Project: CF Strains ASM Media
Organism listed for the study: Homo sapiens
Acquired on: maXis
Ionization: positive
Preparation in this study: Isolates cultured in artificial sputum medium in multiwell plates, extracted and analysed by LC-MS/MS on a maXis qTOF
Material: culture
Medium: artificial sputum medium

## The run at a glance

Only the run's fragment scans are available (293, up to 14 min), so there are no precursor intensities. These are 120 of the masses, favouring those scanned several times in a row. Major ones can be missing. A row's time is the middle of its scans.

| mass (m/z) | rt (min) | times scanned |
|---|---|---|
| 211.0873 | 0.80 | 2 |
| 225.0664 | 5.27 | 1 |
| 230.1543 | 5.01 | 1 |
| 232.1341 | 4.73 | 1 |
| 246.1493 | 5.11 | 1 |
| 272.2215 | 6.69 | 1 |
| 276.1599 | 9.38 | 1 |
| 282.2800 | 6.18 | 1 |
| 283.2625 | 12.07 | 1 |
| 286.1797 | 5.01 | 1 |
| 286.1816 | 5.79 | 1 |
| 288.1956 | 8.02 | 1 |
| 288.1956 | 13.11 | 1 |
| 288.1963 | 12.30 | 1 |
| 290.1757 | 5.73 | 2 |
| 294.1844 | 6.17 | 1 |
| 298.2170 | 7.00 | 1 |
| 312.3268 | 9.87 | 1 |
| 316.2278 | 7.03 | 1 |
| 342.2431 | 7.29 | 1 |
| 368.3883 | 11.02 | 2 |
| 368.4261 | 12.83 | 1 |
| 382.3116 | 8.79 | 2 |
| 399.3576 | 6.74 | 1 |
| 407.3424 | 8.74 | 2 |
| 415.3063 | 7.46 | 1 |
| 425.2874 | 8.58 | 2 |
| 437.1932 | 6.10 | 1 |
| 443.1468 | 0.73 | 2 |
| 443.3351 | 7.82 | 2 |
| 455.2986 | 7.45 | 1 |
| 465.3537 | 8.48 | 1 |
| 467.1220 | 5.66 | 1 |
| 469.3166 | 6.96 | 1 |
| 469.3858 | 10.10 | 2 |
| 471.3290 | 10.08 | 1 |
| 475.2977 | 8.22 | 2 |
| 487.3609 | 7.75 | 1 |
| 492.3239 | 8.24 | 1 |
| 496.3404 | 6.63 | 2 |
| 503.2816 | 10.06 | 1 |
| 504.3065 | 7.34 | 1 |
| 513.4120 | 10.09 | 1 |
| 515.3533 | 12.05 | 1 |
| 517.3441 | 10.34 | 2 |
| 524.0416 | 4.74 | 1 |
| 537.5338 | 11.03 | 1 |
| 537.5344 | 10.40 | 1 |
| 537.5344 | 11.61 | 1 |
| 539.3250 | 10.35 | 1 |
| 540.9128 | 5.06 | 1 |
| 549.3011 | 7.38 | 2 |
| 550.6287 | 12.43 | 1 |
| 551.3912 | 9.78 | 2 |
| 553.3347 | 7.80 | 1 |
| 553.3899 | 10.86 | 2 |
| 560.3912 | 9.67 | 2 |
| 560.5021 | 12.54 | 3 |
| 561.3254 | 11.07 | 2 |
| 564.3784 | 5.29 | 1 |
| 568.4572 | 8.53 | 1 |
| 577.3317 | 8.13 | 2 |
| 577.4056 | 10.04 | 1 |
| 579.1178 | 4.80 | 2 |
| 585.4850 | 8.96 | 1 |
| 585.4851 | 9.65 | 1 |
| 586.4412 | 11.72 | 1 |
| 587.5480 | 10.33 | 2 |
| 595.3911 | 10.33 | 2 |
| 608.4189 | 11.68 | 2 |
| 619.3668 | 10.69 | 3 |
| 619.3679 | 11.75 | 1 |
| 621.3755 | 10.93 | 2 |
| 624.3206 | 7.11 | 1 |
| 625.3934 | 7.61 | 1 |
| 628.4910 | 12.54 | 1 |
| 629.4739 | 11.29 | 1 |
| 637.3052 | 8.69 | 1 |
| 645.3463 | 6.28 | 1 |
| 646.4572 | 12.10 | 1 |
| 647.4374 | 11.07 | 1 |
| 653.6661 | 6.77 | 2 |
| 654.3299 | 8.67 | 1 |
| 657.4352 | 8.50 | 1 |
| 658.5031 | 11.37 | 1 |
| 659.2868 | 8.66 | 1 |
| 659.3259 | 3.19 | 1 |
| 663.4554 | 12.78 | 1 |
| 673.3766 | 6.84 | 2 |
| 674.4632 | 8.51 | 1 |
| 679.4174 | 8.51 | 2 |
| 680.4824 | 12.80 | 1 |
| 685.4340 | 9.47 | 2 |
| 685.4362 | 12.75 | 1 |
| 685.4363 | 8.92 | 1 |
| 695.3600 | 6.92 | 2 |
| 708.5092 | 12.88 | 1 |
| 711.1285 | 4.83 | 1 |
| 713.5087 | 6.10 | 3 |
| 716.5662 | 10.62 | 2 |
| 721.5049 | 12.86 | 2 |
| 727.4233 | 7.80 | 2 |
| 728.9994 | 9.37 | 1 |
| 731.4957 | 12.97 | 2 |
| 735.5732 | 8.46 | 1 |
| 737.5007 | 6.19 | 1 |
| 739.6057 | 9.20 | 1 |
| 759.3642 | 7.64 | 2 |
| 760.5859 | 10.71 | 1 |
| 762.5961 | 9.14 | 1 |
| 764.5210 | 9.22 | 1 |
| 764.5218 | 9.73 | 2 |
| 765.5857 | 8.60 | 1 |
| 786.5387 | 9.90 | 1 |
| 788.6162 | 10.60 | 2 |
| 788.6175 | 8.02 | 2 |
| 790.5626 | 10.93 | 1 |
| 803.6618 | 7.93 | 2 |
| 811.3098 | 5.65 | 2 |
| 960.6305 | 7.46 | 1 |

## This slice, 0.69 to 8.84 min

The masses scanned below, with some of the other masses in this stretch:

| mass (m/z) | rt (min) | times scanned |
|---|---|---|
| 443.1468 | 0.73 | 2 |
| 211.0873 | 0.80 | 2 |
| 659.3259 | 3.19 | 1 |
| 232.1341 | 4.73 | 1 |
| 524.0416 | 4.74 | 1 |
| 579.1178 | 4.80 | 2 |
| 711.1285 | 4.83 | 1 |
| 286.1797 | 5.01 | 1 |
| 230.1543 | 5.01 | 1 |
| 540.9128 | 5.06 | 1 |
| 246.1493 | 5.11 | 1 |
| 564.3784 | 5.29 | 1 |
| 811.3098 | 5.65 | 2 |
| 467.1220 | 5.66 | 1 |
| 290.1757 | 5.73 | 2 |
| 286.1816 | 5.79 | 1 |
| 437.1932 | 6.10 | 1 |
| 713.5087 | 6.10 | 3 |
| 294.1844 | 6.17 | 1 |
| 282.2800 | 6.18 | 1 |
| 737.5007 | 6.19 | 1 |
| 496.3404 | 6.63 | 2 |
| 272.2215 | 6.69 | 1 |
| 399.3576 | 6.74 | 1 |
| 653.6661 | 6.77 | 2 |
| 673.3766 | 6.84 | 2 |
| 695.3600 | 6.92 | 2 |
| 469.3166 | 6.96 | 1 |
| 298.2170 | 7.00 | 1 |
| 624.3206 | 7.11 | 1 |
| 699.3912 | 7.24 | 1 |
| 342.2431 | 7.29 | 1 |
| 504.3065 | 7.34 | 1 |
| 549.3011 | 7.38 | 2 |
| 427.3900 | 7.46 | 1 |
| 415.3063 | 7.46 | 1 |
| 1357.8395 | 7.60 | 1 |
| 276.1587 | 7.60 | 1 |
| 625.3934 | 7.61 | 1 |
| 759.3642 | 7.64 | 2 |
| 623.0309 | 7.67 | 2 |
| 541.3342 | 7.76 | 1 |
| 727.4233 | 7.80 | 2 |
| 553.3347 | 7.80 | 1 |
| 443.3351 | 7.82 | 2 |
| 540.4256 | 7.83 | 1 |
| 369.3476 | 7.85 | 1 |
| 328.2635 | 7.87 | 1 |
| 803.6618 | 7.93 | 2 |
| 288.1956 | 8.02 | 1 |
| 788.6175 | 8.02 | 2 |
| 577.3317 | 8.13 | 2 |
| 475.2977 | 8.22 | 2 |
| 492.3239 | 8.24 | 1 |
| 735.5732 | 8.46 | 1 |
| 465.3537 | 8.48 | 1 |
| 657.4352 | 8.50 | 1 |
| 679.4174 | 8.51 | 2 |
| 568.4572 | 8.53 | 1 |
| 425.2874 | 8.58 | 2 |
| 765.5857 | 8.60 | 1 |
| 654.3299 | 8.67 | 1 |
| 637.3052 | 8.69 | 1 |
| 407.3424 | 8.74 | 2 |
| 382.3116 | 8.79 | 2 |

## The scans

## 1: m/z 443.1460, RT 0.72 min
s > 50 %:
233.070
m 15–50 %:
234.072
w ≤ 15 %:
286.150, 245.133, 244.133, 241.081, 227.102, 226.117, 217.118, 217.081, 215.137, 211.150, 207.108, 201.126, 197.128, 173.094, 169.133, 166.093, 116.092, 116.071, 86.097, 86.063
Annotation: Likely Pyocyanin, C[n+]1c2ccccc2nc2c([O-])cccc21 (C13H10N2O, [2M+Na]+). This ion alone may not settle the call.
Fragment ions: 245.133 C19H17+; 116.071 C5H10NO2+

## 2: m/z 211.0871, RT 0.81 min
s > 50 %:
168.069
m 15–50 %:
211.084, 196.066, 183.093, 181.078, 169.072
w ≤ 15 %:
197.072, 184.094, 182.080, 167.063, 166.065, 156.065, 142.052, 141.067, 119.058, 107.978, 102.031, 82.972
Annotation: Elutes with scan 1, and the two masses fit one molecule, C13H10N2O, as [2M+Na]+ there and [M+H]+ here. So this ion is probably C13H11N2O+.
Fragment ions: 197.072 C12H9N2O+ loss of CH2; 183.093 C12H11N2+ loss of CO; 166.065 C12H8N+ loss of CH3NO
Structure candidates for C13H10N2O [M+H]+, most likely first: Pyocyanin, C[n+]1c2ccccc2nc2c([O-])cccc21 41%; not listed 59%

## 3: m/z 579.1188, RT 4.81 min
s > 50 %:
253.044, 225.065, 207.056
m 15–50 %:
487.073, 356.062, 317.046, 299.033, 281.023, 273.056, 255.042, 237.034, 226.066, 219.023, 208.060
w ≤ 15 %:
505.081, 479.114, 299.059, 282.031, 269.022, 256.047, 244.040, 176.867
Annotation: Tentative composition C27H23N4O9S+.
Fragment ions: 505.081 C24H17N4O7S+ loss of C3H6O2

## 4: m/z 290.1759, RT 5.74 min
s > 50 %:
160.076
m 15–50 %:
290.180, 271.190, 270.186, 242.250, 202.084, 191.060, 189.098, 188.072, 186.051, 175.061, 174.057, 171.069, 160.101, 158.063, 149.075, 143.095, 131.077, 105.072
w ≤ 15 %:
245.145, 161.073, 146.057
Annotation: Tentative composition C17H24NO3+. Some main peaks are unassigned, so the spectrum may be mixed.

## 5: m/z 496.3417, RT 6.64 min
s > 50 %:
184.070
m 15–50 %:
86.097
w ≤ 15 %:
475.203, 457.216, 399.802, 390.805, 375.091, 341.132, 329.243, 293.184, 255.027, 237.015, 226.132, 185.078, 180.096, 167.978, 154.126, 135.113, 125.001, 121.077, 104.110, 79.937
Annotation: Ion formula C24H51NO7P+; adduct and structure open.

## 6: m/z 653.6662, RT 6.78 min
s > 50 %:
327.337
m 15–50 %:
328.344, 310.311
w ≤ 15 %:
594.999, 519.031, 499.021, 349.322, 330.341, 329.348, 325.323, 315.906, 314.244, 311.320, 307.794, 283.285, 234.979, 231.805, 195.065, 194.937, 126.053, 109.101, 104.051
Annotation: Tentative composition C40H85N4O2+.
Fragment ions: 327.337 C20H43N2O+; 325.323 C20H41N2O+; 310.311 C20H40NO+

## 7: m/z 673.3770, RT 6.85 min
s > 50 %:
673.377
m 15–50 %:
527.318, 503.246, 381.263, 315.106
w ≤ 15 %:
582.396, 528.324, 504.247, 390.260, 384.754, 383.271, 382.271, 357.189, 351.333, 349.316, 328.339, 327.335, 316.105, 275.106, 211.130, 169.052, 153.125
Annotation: [M+Na]+ of C32H58O13; a weak lead is Rha-Rha-C10-C10, CCCCCCCC(CC(=O)O)OC(=O)CC(CCCCCCC)OC1OC(C)C(O)C(O)C1OC1OC(C)C(O)C(O)C1O or something close to it. Likely class: Fatty Acyls.
Fragment ions: 673.377 C32H58NaO13+ precursor; 527.318 C26H48NaO9+; 211.130 C10H20NaO3+; 153.125 C8H18NaO+

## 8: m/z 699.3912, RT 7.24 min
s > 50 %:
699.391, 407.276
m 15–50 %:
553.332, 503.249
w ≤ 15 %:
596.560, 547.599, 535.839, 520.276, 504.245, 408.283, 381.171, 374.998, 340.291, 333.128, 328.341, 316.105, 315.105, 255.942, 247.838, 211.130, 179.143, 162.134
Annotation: C34H60NaO13+; most likely C34H60O13 as [M+Na]+. No structure assigned. Likely class: Fatty Acyls. A better scan would help confirm this.
Fragment ions: 699.391 C34H60NaO13+ precursor; 553.332 C28H50NaO9+; 315.105 C12H20NaO8+; 211.130 C10H20NaO3+; 179.143 C12H19O+
Structure candidates for C34H60O13 [M+Na]+, most likely first: CCCCCCCC=CC(CC(=O)O)OC(=O)CC(CCCCCCC)OC1OC(C)C(O)C(O)C1OC1OC(C)C(O)C(O)C1O (in silico) 11%; not listed 89%

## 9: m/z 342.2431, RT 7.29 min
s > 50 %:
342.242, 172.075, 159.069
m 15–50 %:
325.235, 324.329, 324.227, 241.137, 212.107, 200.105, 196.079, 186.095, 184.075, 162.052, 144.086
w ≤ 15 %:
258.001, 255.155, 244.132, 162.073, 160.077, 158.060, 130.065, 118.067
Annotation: Ion formula C22H32NO2+; adduct and structure open.

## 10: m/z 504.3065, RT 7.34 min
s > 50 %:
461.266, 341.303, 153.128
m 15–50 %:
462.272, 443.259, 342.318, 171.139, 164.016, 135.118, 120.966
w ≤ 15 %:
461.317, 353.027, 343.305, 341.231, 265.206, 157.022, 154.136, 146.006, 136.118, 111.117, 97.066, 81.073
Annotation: Probably LPE 18:0, C23H48NO7P, as [M+Na]+.
Fragment ions: 461.266 C21H43NaO7P+ loss of C2H5N; 341.303 C21H41O3+; 171.139 C10H19O2+; 153.128 C10H17O+; 135.118 C10H15+; 111.117 C8H15+; 97.066 C6H9O+

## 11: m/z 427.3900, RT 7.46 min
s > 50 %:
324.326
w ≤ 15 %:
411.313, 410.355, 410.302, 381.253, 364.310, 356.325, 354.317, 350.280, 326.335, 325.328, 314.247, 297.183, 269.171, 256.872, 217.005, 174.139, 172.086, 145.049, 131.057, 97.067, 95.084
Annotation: Tentative composition C25H51N2O3+.
Fragment ions: 324.326 C21H42NO+
Structure candidates for C25H50N2O3 [M+H]+, most likely first: carboxymethyl-dimethyl-[3-(octadecanoylamino)propyl]azanium, CCCCCCCCCCCCCCCCCC(=O)NCCC[N+](C)(C)CC(=O)[O-] 29%; CC(C)CCCCCCCCCCCCCCC(=O)NCCC[N+](C)(C)CC(=O)[O-] 4%; not listed 67%

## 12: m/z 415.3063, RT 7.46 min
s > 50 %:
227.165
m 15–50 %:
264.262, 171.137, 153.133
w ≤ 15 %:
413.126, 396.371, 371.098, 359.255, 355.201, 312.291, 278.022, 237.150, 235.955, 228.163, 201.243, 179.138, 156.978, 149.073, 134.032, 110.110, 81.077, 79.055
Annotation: Tentative composition C23H43O6+. Some main peaks are unassigned, so the spectrum may be mixed.

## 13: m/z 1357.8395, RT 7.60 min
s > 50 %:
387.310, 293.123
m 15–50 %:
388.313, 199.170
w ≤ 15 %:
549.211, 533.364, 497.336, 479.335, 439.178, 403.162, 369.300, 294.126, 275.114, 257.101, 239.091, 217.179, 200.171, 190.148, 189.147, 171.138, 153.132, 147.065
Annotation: Tentative composition C68H125O26+.
Fragment ions: 497.336 C24H49O10+; 403.162 C18H27O10+; 387.310 C22H43O5+; 369.300 C22H41O4+; 293.123 C12H21O8+; 275.114 C12H19O7+; 257.101 C12H17O6+; 239.091 C12H15O5+; 217.179 C12H25O3+; 199.170 C12H23O2+; 189.147 C10H21O3+; 171.138 C10H19O2+; 147.065 C6H11O4+
Structure candidates for C34H62O13 [2M+H]+, most likely first: CCCCCCCCCC(CC(=O)OC(CCCCCCC)CC(=O)O)OC1OC(C)C(O)C(O)C1OC1OC(C)C(O)C(O)C1O 10%; CCCCCCCCCC(CC(=O)O)OC(=O)CC(CCCCCCC)OC1OC(C)C(O)C(O)C1OC1OC(C)C(O)C(O)C1O 7%; not listed 83%

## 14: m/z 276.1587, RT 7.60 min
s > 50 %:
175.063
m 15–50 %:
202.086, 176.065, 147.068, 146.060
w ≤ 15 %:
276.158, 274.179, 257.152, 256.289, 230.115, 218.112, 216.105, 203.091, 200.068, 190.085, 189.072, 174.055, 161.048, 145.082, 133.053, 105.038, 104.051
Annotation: C16H22NO3+; most likely C16H21NO3 as [M+H]+. No structure assigned.
Fragment ions: 276.158 C16H22NO3+ precursor; 202.086 C12H12NO2+ loss of C4H10O; 190.085 C11H12NO2+ loss of C5H10O; 174.055 C10H8NO2+; 146.060 C9H8NO+; 104.051 C7H6N+
Structure candidates for C16H21NO3 [M+H]+, most likely first: 3-hydroxy-2-(7-hydroxyheptyl)-1H-quinolin-4-one, OCCCCCCCc1nc2ccccc2c(O)c1O (in silico) 11%; not listed 89%

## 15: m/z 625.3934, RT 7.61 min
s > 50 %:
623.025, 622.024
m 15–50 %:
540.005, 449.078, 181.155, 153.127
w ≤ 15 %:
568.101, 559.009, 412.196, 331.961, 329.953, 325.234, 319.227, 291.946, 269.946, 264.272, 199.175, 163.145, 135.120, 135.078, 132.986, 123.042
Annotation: Tentative composition C34H57O10+. The call may need more than this one scan. Some main peaks are unassigned, so the spectrum may be mixed.

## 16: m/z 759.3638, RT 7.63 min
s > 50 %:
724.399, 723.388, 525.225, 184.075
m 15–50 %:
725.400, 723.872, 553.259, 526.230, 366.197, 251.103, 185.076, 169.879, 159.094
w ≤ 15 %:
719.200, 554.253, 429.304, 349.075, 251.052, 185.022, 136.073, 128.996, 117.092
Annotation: Mass differences fit HCl to 723.388. Small ions: 117.092 C6H13O2+. Formula: undetermined. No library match.

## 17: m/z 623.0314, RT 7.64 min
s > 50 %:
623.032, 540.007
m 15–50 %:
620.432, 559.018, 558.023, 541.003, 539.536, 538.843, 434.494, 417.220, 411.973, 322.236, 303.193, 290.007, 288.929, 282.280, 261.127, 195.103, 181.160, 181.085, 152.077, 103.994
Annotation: Mass differences fit CH2O2 + H2O to 559.018. Formula: undetermined. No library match.

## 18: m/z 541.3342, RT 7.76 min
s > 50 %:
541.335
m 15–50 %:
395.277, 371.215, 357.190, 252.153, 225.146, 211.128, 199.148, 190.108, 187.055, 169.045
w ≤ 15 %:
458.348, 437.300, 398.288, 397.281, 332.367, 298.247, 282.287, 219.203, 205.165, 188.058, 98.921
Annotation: Tentative composition C27H50NaO9+. A better scan would help confirm this.

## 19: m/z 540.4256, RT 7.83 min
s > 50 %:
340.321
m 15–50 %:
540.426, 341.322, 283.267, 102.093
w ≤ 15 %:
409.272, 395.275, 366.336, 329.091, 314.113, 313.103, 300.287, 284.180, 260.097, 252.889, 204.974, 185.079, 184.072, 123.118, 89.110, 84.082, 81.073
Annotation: Tentative composition C31H58NO6+.
Fragment ions: 540.426 C31H58NO6+ precursor; 366.336 C23H44NO2+; 340.321 C21H42NO2+; 300.287 C18H38NO2+; 123.118 C9H15+

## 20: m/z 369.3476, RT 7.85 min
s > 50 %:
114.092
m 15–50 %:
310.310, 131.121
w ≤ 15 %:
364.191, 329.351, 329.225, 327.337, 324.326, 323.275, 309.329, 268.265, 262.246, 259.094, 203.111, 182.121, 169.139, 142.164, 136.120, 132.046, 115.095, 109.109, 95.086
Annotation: C22H45N2O2+; most likely C22H44N2O2 as [M+H]+. No structure assigned.
Fragment ions: 327.337 C20H43N2O+ loss of C2H2O; 324.326 C21H42NO+ loss of CH3NO; 310.310 C20H40NO+ loss of C2H5NO; 268.265 C17H34NO+; 114.092 C6H12NO+; 95.086 C7H11+

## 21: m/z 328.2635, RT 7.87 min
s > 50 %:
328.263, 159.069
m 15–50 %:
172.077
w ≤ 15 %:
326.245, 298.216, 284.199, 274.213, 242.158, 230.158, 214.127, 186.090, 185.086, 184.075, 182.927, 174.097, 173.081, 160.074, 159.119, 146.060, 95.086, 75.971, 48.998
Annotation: Tentative composition C22H34NO+. Likely class: Quinolines and derivatives.
Fragment ions: 328.263 C22H34NO+ precursor; 298.216 C20H28NO+ loss of C2H6; 284.199 C19H26NO+ loss of C3H8; 186.090 C12H12NO+; 172.077 C11H10NO+; 146.060 C9H8NO+; 95.086 C7H11+
Structure candidates for C22H33NO [M+H]+, most likely first: 2-Tridecyl-1H-quinolin-4-one, CCCCCCCCCCCCCc1cc(=O)c2ccccc2[nH]1 9%; 2-dodecyl-1-methylquinolin-4-one, CCCCCCCCCCCCc1cc(=O)c2ccccc2n1C 3%; not listed 88%

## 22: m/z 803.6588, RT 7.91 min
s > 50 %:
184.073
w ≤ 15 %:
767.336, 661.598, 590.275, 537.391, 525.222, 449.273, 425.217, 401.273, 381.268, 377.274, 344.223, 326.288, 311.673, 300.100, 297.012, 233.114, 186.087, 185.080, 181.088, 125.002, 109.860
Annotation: Tentative composition C45H92N2O7P+. A better scan would help confirm this.
Fragment ions: 537.391 C28H58O7P+; 344.223 C21H30NO3+; 185.080 C9H13O4+; 184.073 C5H15NO4P+

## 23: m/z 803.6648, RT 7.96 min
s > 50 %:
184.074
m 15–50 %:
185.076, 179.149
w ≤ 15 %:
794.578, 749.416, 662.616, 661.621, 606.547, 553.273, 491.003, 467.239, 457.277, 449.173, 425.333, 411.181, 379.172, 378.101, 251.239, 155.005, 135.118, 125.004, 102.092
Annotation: Tentative composition C45H92N2O7P+.
Fragment ions: 662.616 C39H85NO4P+; 606.547 C38H72NO4+; 135.118 C10H15+; 102.092 C5H12NO+

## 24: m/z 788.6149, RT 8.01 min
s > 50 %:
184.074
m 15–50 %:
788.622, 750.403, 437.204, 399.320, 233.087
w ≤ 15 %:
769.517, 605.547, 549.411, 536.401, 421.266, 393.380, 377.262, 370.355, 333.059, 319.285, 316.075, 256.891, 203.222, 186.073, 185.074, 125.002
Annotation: C44H87NO8P+; most likely C44H86NO8P as [M+H]+. No structure assigned. Likely class: Glycerophospholipids.
Fragment ions: 788.622 C44H87NO8P+ precursor; 319.285 C18H39O4+; 184.074 C5H15NO4P+

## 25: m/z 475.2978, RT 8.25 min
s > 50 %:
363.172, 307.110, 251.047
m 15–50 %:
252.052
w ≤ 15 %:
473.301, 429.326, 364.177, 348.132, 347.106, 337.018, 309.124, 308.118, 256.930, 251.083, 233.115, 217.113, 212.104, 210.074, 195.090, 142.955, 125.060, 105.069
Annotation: Tentatively bis(2,4-ditert-butylphenyl) hydrogen phosphate, CC(C)(C)c1ccc(OP(=O)(O)Oc2ccc(C(C)(C)C)cc2C(C)(C)C)c(C(C)(C)C)c1 (C28H43O4P, [M+H]+). Likely class: Organic phosphoric acids and derivatives.
Fragment ions: 363.172 C20H28O4P+; 309.124 C16H22O4P+; 307.110 C16H20O4P+; 251.083 C13H16O3P+; 105.069 C8H9+
Structure candidates for C28H43O4P [M+H]+, most likely first: bis(2,4-ditert-butylphenyl) hydrogen phosphate, CC(C)(C)c1ccc(OP(=O)(O)Oc2ccc(C(C)(C)C)cc2C(C)(C)C)c(C(C)(C)C)c1 65%; not listed 35%

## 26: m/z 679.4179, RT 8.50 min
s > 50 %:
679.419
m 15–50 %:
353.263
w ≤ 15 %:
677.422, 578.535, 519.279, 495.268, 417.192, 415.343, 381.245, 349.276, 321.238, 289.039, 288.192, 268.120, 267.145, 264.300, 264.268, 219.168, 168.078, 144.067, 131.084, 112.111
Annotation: Tentative composition C39H60NaO8+. This ion alone may not settle the call.

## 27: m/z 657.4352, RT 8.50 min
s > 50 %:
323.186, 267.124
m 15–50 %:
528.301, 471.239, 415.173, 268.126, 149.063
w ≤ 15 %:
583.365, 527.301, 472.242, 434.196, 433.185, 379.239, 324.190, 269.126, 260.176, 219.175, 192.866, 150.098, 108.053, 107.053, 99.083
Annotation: Tentatively CC(C)(C)c1cc(CCC(=O)OCC(CO)(CO)COC(=O)CCc2cc(C(C)(C)C)c(O)c(C(C)(C)C)c2)cc(C(C)(C)C)c1O (C39H60O8, [M+H]+). Likely class: Benzene and substituted derivatives.
Fragment ions: 583.365 C35H51O7+ loss of C4H10O; 527.301 C31H43O7+; 471.239 C27H35O7+; 433.185 C23H29O8+; 415.173 C23H27O7+; 323.186 C18H27O5+; 267.124 C14H19O5+; 219.175 C15H23O+
Structure candidates for C39H60O8 [M+H]+, most likely first: CC(C)(C)c1cc(CCC(=O)OCC(CO)(CO)COC(=O)CCc2cc(C(C)(C)C)c(O)c(C(C)(C)C)c2)cc(C(C)(C)C)c1O 61%; CC(C)(C)c1cc(CCC(=O)OCC(C)(COC(=O)CCc2cc(C(C)(C)C)c(O)c(C(C)(C)C)c2)C(O)O)cc(C(C)(C)C)c1O 7%; not listed 32%

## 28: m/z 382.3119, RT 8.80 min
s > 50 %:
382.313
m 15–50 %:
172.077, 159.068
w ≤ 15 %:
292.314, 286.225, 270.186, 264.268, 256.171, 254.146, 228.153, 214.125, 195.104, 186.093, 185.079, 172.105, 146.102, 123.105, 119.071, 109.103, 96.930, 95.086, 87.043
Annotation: Ion formula C26H40NO+; adduct and structure open. A better scan would help confirm this.

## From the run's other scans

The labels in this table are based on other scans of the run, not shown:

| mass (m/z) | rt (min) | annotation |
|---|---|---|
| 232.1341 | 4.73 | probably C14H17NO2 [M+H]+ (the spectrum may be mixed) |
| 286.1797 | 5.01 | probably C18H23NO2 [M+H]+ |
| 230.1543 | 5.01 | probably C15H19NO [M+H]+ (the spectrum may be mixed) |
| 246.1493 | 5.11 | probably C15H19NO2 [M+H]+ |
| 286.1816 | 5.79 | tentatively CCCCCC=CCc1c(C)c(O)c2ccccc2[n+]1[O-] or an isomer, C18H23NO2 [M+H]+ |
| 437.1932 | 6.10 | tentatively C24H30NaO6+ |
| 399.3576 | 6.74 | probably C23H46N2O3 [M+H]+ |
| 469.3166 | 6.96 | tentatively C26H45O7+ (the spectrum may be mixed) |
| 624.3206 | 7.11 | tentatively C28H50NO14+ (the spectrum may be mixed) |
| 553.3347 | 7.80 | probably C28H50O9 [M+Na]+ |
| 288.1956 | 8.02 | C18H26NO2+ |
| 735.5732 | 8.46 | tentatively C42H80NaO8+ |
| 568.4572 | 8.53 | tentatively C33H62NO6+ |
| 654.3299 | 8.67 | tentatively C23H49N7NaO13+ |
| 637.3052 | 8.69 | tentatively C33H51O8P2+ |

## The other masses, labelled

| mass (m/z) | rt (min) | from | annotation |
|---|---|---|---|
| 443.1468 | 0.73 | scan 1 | likely Pyocyanin, C13H10N2O [2M+Na]+ |
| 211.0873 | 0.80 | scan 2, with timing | probably [M+H]+ of the molecule that gives 443.1468 (likely Pyocyanin) |
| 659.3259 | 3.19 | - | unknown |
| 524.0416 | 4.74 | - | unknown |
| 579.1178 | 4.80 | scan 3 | tentatively C27H23N4O9S+ |
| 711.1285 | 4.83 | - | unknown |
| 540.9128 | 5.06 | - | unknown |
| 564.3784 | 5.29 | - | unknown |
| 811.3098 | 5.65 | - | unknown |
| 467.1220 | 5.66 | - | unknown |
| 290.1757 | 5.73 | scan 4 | tentatively C17H24NO3+ (the spectrum may be mixed) |
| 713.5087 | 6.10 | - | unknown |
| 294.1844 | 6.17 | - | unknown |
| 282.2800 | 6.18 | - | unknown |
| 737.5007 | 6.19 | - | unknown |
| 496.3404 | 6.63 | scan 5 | probably C24H51NO7P+ |
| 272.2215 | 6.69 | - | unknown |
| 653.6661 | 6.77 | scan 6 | tentatively C40H85N4O2+ |
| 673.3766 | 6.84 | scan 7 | tentatively Rha-Rha-C10-C10 or an isomer, C32H58O13 [M+Na]+ |
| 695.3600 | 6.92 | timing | probably [M+2Na-H]+ of the molecule that gives 673.3766 (tentatively Rha-Rha-C10-C10 or an isomer) |
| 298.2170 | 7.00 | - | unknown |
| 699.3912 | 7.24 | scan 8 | probably C34H60O13 [M+Na]+ |
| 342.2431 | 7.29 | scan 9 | probably C22H32NO2+ |
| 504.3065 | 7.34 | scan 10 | likely LPE 18:0, C23H48NO7P [M+Na]+ |
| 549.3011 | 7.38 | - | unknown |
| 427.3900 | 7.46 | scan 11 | tentatively C25H51N2O3+ |
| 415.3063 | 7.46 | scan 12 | tentatively C23H43O6+ (the spectrum may be mixed) |
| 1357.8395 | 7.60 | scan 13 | tentatively C68H125O26+ |
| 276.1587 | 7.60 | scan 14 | probably C16H21NO3 [M+H]+ |
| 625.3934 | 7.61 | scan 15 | tentatively C34H57O10+ (the spectrum may be mixed) |
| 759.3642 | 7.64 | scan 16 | unknown |
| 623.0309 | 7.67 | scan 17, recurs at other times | unknown (perhaps background, or a peak's tail) |
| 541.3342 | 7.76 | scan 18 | tentatively C27H50NaO9+ |
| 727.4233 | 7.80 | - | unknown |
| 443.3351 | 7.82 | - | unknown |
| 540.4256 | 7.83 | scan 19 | tentatively C31H58NO6+ |
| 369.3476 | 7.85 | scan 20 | probably C22H44N2O2 [M+H]+ |
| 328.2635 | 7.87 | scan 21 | tentatively C22H34NO+ |
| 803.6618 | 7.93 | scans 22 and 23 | tentatively C45H92N2O7P+ |
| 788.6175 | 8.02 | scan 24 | probably C44H86NO8P [M+H]+ |
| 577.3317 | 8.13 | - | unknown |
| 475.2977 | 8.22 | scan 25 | tentatively bis(2,4-ditert-butylphenyl) hydrogen phosphate, C28H43O4P [M+H]+, usually a lab contaminant |
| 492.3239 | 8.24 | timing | probably [M+NH4]+ of the molecule that gives 475.2977 (C28H43O4P), usually a lab contaminant |
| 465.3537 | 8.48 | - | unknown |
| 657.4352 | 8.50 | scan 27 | tentatively CC(C)(C)c1cc(CCC(=O)OCC(CO)(CO)COC(=O)CCc2cc(C(C)(C)C)c(O)c(C(C)(C)C)c2)cc(C(C)(C)C)c1O, C39H60O8 [M+H]+, usually a lab contaminant |
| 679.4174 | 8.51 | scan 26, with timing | probably [M+Na]+ of the molecule that gives 657.4352 (C39H60O8), usually a lab contaminant |
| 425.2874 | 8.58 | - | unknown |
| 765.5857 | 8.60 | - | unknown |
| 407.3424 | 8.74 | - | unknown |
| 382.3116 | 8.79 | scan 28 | probably C26H40NO+ |

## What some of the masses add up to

- At 0.73 min, 2 masses probably come from one molecule, likely Pyocyanin (C13H10N2O): 443.1468 [2M+Na]+ and 211.0873 [M+H]+.
- At 6.84 min, 2 masses probably come from one molecule, tentatively Rha-Rha-C10-C10 or an isomer (C32H58O13): 673.3766 [M+Na]+ and 695.3600 [M+2Na-H]+.
- At 8.22 min, 2 masses probably come from one molecule, tentatively bis(2,4-ditert-butylphenyl) hydrogen phosphate (C28H43O4P), usually a lab contaminant: 475.2977 [M+H]+ and 492.3239 [M+NH4]+.
- At 8.50 min, 2 masses probably come from one molecule, tentatively CC(C)(C)c1cc(CCC(=O)OCC(CO)(CO)COC(=O)CCc2cc(C(C)(C)C)c(O)c(C(C)(C)C)c2)cc(C(C)(C)C)c1O (C39H60O8), usually a lab contaminant: 657.4352 [M+H]+ and 679.4174 [M+Na]+.